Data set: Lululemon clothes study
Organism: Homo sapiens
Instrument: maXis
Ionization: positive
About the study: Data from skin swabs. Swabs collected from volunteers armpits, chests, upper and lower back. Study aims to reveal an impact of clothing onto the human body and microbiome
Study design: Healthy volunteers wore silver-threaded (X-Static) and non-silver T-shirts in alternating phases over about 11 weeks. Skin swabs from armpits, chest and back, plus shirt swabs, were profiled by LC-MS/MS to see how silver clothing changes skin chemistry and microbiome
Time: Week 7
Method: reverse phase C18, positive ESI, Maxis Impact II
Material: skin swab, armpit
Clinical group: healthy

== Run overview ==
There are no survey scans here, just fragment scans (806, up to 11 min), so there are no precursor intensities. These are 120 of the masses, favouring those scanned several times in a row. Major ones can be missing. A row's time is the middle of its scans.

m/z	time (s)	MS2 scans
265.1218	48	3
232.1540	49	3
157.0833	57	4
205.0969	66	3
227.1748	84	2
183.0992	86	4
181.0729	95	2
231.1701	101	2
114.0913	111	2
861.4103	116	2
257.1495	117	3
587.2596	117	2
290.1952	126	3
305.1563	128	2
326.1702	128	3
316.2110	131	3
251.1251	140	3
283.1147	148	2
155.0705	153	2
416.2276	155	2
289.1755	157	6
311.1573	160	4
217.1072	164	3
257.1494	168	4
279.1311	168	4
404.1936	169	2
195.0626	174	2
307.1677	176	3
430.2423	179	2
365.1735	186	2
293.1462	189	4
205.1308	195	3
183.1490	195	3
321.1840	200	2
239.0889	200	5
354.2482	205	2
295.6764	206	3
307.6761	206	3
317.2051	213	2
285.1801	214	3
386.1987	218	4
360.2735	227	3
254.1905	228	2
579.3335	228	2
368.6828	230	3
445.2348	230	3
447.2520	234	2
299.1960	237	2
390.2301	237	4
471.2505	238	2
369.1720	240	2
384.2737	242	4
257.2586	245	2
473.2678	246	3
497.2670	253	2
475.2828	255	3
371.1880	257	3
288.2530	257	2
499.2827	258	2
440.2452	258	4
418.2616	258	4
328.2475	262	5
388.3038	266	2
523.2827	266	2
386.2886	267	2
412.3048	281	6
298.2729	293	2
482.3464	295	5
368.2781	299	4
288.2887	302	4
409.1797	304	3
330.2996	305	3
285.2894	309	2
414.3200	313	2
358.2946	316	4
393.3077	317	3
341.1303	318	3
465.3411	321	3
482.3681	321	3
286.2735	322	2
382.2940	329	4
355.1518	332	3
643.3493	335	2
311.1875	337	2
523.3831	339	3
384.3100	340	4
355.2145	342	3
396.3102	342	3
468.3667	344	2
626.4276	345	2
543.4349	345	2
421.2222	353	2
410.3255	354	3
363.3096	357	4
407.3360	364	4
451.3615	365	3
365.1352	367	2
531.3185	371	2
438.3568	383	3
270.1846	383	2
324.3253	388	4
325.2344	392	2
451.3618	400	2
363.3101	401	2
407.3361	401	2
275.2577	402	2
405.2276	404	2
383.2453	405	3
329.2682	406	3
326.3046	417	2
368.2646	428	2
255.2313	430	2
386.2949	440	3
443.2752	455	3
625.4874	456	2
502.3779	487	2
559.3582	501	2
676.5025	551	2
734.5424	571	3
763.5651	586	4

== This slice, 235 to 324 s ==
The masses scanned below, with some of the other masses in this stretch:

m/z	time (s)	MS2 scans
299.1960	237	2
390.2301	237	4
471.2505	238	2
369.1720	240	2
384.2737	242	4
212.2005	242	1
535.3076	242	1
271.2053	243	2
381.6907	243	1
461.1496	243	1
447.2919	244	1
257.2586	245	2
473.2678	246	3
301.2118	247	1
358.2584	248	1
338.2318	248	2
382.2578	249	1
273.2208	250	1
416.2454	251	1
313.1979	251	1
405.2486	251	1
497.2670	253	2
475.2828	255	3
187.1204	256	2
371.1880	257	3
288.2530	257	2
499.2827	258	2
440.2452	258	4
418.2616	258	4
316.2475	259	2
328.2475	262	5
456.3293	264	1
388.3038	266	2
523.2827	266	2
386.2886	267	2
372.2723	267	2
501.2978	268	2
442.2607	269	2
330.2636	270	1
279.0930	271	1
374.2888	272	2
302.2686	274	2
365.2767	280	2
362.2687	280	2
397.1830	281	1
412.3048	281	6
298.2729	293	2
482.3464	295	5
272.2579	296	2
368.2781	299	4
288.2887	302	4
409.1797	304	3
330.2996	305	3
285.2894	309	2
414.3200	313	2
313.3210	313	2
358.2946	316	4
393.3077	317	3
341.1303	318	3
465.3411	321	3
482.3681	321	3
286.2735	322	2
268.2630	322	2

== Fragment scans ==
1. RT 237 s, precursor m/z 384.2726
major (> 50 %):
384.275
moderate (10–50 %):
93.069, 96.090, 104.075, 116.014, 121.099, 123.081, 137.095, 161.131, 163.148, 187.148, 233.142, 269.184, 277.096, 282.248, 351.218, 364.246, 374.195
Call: Best ion formula, uncertain: C21H38NO5+. This scan alone may not settle the call.

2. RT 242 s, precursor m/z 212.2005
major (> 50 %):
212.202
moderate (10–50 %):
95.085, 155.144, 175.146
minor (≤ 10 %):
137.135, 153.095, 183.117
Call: Best ion formula, uncertain: C13H26NO+.

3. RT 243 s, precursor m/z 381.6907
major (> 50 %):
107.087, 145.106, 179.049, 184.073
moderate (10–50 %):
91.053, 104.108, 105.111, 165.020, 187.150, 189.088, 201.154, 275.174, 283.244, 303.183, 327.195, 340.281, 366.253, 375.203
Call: By mass alone: 107.087 C8H11+, 104.108 C5H14NO+. Possible markers: 104.108 (choline).

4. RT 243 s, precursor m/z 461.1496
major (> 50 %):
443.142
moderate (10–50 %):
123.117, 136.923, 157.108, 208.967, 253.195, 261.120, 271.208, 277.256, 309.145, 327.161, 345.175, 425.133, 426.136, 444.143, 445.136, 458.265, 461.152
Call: Mass differences fit H2O to 443.142. Ranked ion formulas (unconfirmed): C23H27Cl2N4O2+, score 0.41.

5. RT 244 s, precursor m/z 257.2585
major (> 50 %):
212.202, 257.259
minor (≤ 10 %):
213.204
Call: Likely N-[3-(dimethylamino)propyl]decanamide, CCCCCCCCCC(=O)NCCCN(C)C (C15H32N2O, [M+H]+). Confidence 0.78. Likely class: Fatty Acyls.
Structure candidates for C15H32N2O [M+H]+, most likely first: N-[3-(dimethylamino)propyl]decanamide, CCCCCCCCCC(=O)NCCCN(C)C (0.78) | none of these (0.22)
Annotated peaks: 257.259 C15H33N2O+ precursor | 212.202 C13H26NO+ (loss of C2H7N)

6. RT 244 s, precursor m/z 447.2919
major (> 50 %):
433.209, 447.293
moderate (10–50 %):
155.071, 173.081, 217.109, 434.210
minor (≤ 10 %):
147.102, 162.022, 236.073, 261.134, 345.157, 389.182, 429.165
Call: Best ion formula, uncertain: C21H44NaO8+. This ion alone may not settle the call.

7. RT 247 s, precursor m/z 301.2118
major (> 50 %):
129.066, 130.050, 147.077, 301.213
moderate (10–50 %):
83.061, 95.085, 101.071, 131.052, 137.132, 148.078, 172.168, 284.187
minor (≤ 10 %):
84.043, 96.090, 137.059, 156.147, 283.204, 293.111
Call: Ion C15H29N2O4+, likely [M+H]+ of C15H28N2O4; structure open. Confidence 0.95. Likely class: Carboxylic acids and derivatives.
Annotated peaks: 301.213 C15H29N2O4+ precursor | 284.187 C15H26NO4+ (loss of NH3) | 283.204 C15H27N2O3+ (loss of H2O) | 172.168 C10H22NO+ (loss of C5H7NO3) | 147.077 C5H11N2O3+ (loss of C10H18O) | 137.132 C10H17+ (loss of C5H12N2O4) | 137.059 C8H9O2+ | 130.050 C5H8NO3+ (loss of C10H21NO) | 129.066 C5H9N2O2+ (loss of C10H20O2) | 101.071 C4H9N2O+ | 95.085 C7H11+ | 84.043 C4H6NO+ | 83.061 C4H7N2+

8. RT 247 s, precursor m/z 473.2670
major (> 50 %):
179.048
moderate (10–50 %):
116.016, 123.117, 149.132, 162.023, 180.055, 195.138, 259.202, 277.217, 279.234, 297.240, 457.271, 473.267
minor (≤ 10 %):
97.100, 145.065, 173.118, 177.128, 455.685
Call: By mass alone: 97.100 C7H13+. Ranked ion formulas (unconfirmed): C23H41N2O6S+, score 0.10.

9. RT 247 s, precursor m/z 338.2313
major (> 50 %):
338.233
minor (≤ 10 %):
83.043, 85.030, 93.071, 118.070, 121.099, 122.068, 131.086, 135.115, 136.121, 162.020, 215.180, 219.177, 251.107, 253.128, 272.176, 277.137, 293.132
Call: Best ion formula, uncertain: C19H32NO4+. This scan alone may not settle the call.

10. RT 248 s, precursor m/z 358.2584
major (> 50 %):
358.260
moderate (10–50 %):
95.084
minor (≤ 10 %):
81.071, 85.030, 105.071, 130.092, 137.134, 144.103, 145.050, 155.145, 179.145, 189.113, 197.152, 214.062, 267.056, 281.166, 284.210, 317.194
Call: Best ion formula, uncertain: C19H36NO5+. Confidence 0.81.
Annotated peaks: 358.260 C19H36NO5+ precursor | 197.152 C12H21O2+ (loss of C7H15NO3) | 189.113 C9H17O4+ (loss of C10H19NO) | 179.145 C12H19O+ (loss of C7H17NO4) | 155.145 C10H19O+ | 145.050 C6H9O4+ | 144.103 C7H14NO2+ | 137.134 C10H17+ | 105.071 C8H9+ | 95.084 C7H11+ | 85.030 C4H5O2+ | 81.071 C6H9+

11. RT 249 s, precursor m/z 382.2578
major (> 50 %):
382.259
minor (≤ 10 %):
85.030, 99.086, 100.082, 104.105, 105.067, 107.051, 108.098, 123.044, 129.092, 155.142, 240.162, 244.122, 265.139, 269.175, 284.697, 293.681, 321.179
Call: acylcarnitine; CAR 14:3;O; C21H35NO5; [M+H]+. The places of the oxygens and of any double bond are not determined.
Annotated peaks: 382.259 C21H36NO5+ precursor | 269.175 C15H25O4+ (loss of C6H11NO) | 240.162 C13H22NO3+ (loss of C8H14O2) | 155.142 C10H19O+ | 129.092 C7H13O2+ | 123.044 C7H7O2+ | 107.051 C7H7O+ | 104.105 C5H14NO+ | 85.030 C4H5O2+

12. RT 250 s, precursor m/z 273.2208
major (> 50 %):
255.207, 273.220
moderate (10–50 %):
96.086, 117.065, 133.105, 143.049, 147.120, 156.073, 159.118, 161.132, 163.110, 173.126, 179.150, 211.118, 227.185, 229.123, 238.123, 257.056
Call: Best ion formula, uncertain: C19H29O+. Much of the strong signal is not assigned to this ion.

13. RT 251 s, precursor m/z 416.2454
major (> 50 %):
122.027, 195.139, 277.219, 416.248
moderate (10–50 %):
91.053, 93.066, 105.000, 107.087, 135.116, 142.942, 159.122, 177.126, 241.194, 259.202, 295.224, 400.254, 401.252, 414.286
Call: Ion C21H38NO5S+, likely [M+H]+ of C21H37NO5S; structure open. This scan alone may not settle the call. Confidence 0.88.
Annotated peaks: 295.224 C18H31O3+ (loss of C3H7NO2S) | 241.194 C18H25+ | 195.139 C12H19O2+ | 177.126 C12H17O+ | 159.122 C9H19S+ | 135.116 C10H15+ | 122.027 C3H8NO2S+ | 107.087 C8H11+ | 105.000 C3H5O2S+ | 91.053 C7H7+

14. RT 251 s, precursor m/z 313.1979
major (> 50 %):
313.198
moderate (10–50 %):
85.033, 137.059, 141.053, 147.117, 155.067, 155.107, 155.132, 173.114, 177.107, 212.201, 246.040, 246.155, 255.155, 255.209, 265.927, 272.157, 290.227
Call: Best ion formula, uncertain: C15H30NaO5+. This ion alone may not settle the call.

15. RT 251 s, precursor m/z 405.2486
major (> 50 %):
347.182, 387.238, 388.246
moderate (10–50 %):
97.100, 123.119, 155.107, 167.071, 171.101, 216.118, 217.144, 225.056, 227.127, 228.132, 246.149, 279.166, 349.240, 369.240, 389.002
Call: Ion formula C20H37O8+; adduct and structure open. This scan alone may not settle the call. Much of the strong signal is not assigned to this ion.

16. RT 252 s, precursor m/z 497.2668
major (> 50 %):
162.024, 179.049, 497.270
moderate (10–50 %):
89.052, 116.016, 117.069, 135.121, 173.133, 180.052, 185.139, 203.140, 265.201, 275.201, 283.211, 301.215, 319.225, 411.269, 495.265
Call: [M+H]+ of C25H40N2O6S; a weak lead is LTD4, CCCCCC=CCC=CC=CC=CC(SCC(N)C(=O)NCC(=O)O)C(O)CCCC(=O)O or something close to it. Confidence 0.61. Likely class: Carboxylic acids and derivatives.
Annotated peaks: 411.269 C22H39N2O3S+ (loss of C3H2O3) | 283.211 C17H31OS+ | 203.140 C9H19N2O3+ | 173.133 C13H17+ | 162.024 C5H8NO3S+ | 117.069 C9H9+ | 116.016 C4H6NOS+

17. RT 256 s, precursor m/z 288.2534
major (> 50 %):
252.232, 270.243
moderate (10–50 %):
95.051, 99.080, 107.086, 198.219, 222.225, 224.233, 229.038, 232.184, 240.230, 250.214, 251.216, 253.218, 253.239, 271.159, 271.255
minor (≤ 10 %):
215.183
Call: Ion formula C16H34NO3+; adduct and structure open. Confidence 0.90.
Annotated peaks: 270.243 C16H32NO2+ (loss of H2O) | 253.218 C16H29O2+ (loss of H2O + NH3) | 252.232 C16H30NO+ (loss of 2 H2O) | 240.230 C15H30NO+ (loss of CH4O2) | 107.086 C8H11+ | 99.080 C6H11O+ (loss of C10H23NO2) | 95.051 C6H7O+

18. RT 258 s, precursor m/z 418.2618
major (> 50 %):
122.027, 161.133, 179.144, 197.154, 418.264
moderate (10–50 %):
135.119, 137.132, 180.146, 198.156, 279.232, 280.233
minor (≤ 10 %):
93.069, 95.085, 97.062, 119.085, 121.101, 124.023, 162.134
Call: Ion C21H40NO5S+, likely [M+H]+ of C21H39NO5S; structure open. Confidence 0.93.
Annotated peaks: 418.264 C21H40NO5S+ precursor | 279.232 C18H31O2+ (loss of C3H9NO3S) | 197.154 C12H21O2+ | 179.144 C12H19O+ | 161.133 C12H17+ | 137.132 C10H17+ | 122.027 C3H8NO2S+ | 121.101 C9H13+ | 119.085 C9H11+ | 95.085 C7H11+ | 93.069 C7H9+

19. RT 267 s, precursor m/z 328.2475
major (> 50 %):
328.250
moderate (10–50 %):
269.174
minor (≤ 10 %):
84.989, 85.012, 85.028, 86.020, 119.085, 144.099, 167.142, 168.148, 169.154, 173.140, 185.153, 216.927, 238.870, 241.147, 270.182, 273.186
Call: Ion formula C18H34NO4+; adduct and structure open. Confidence 0.92. Likely class: Fatty Acyls.
Annotated peaks: 328.250 C18H34NO4+ precursor | 269.174 C15H25O4+ (loss of C3H9N) | 185.153 C11H21O2+ (loss of C7H13NO2) | 167.142 C11H19O+ (loss of C7H15NO3) | 119.085 C9H11+ | 85.028 C4H5O2+

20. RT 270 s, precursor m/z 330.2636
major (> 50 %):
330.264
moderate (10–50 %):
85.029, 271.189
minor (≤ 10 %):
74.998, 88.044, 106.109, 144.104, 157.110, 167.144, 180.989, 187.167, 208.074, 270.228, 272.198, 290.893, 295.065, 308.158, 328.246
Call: Lipid: CAR 11:0 (C18H35NO4, [M+H]+).
Annotated peaks: 330.264 C18H36NO4+ precursor | 271.189 C15H27O4+ (loss of C3H9N) | 187.167 C11H23O2+ (loss of C7H13NO2) | 167.144 C11H19O+ (loss of C7H17NO3) | 144.104 C7H14NO2+ (loss of C11H22O2) | 85.029 C4H5O2+

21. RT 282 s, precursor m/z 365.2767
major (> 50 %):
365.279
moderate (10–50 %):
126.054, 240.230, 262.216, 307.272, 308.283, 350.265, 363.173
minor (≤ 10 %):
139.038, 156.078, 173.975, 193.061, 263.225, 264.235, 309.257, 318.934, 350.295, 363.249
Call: Lauramidopropyl betaine, CCCCCCCCCCCC(=O)NCCC[N+](C)(C)CC(=O)[O-] or a close isomer (C19H38N2O3, [M+Na]+). Confidence 1.00.
Annotated peaks: 365.279 C19H38N2NaO3+ precursor | 309.257 C18H33N2O2+ | 264.235 C17H30NO+ | 240.230 C15H30NO+ (loss of C4H8NNaO2)

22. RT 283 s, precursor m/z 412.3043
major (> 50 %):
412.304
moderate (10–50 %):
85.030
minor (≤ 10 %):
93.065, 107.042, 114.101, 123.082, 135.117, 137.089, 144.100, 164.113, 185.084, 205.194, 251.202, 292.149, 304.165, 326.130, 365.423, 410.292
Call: Level 3: CAR 16:2;O | C23H41NO5 | [M+H]+. The places of the oxygens and of any double bond are not determined.
Annotated peaks: 412.304 C23H42NO5+ precursor | 251.202 C16H27O2+ (loss of C7H15NO3) | 205.194 C15H25+ | 144.100 C7H14NO2+ | 135.117 C10H15+ | 123.082 C8H11O+ | 85.030 C4H5O2+

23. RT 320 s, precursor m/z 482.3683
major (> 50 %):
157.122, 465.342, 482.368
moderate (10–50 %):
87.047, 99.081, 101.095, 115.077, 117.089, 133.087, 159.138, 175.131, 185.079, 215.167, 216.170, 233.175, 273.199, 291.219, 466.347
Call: Ion formula C24H52NO8+; adduct and structure open. Confidence 0.99.
Annotated peaks: 482.368 C24H52NO8+ precursor | 465.342 C24H49O8+ (loss of NH3) | 291.219 C15H31O5+ (loss of C9H21NO3) | 233.175 C12H25O4+ | 175.131 C9H19O3+ | 159.138 C9H19O2+ | 157.122 C9H17O2+ | 133.087 C6H13O3+ | 117.089 C6H13O2+ | 115.077 C6H11O2+ | 101.095 C6H13O+ | 99.081 C6H11O+

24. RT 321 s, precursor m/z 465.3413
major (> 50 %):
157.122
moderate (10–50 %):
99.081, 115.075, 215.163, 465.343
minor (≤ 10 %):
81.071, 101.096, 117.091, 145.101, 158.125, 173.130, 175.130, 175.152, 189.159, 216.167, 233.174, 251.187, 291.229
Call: Ion formula C24H49O8+; adduct and structure open. Confidence 0.98.
Annotated peaks: 465.343 C24H49O8+ precursor | 251.187 C12H27O5+ | 233.174 C12H25O4+ | 215.163 C12H23O3+ | 157.122 C9H17O2+ | 145.101 C11H13+ | 117.091 C6H13O2+ | 115.075 C6H11O2+ | 101.096 C6H13O+ | 99.081 C6H11O+ | 81.071 C6H9+

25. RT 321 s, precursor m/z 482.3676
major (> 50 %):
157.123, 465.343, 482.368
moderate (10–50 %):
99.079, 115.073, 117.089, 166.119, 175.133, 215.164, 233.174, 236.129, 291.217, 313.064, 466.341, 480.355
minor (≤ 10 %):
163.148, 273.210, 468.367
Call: Ion formula C24H52NO8+; adduct and structure open. Confidence 0.99.
Annotated peaks: 482.368 C24H52NO8+ precursor | 466.341 C23H48NO8+ (loss of CH4) | 465.343 C24H49O8+ (loss of NH3) | 291.217 C15H31O5+ (loss of C9H21NO3) | 236.129 C13H18NO3+ | 233.174 C12H25O4+ | 215.164 C12H23O3+ | 175.133 C9H19O3+ | 163.148 C12H19+ | 157.123 C9H17O2+ | 99.079 C6H11O+

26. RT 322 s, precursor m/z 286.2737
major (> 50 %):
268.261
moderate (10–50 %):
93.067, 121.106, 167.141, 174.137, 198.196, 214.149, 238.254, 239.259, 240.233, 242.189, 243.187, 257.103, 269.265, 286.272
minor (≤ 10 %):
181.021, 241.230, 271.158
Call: Ion formula C17H36NO2+; adduct and structure open. Confidence 0.98.
Annotated peaks: 286.272 C17H36NO2+ precursor | 268.261 C17H34NO+ (loss of H2O) | 240.233 C15H30NO+ (loss of C2H6O) | 238.254 C16H32N+ (loss of CH4O2)

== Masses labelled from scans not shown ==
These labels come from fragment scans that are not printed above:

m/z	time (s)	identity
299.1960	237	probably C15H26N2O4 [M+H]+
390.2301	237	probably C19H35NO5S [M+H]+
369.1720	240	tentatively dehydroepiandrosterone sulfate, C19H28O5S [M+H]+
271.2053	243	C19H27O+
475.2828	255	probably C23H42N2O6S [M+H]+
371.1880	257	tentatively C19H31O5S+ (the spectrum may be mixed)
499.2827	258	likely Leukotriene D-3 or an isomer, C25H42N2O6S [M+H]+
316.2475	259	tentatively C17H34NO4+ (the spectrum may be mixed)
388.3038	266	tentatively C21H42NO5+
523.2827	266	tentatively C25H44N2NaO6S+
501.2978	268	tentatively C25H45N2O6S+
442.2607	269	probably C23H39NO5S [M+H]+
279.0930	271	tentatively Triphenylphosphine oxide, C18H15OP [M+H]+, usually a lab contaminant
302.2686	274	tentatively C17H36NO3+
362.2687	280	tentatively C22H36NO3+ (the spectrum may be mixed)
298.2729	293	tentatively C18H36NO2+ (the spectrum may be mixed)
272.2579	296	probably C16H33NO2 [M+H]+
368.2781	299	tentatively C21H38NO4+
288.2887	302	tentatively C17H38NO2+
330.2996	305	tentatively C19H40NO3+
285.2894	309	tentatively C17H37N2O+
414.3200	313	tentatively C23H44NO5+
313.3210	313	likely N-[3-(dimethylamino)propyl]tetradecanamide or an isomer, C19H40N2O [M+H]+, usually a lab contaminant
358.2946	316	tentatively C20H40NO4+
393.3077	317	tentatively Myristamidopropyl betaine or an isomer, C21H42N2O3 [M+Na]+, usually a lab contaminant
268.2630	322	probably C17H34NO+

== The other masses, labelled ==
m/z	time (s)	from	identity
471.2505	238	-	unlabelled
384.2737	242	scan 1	tentatively C21H38NO5+
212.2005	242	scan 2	tentatively C13H26NO+
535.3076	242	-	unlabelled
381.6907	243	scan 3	unlabelled
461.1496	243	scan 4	unlabelled
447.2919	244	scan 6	tentatively C21H44NaO8+
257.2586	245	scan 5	likely N-[3-(dimethylamino)propyl]decanamide, C15H32N2O [M+H]+, usually a lab contaminant
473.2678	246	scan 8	unlabelled
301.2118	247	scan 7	probably C15H28N2O4 [M+H]+
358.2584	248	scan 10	tentatively C19H36NO5+
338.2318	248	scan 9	tentatively C19H32NO4+
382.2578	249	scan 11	CAR 14:3;O, C21H35NO5 [M+H]+
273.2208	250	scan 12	tentatively C19H29O+ (the spectrum may be mixed)
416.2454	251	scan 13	probably C21H37NO5S [M+H]+
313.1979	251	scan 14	tentatively C15H30NaO5+
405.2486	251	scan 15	probably C20H37O8+ (the spectrum may be mixed)
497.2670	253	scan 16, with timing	tentatively LTD4 or an isomer, C25H40N2O6S [M+H]+, though it may just be [M+Na]+ of the molecule that gives 475.2828 (C23H42N2O6S)
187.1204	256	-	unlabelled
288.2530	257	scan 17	C16H34NO3+
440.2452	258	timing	probably [M+Na]+ of the molecule that gives 418.2616 (C21H39NO5S)
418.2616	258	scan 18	probably C21H39NO5S [M+H]+
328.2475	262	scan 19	C18H34NO4+
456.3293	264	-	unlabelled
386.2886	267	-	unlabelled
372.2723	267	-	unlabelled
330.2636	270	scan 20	CAR 11:0, C18H35NO4 [M+H]+
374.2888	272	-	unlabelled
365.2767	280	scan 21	Lauramidopropyl betaine or an isomer, C19H38N2O3 [M+Na]+, usually a lab contaminant
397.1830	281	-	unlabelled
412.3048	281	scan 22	CAR 16:2;O, C23H41NO5 [M+H]+
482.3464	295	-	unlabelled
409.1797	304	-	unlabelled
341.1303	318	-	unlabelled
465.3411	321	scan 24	C24H49O8+
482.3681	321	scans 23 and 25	C24H52NO8+
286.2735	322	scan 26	C17H36NO2+

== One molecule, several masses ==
- At 258 s, 2 masses probably come from one molecule, C21H39NO5S: 418.2616 [M+H]+ and 440.2452 [M+Na]+.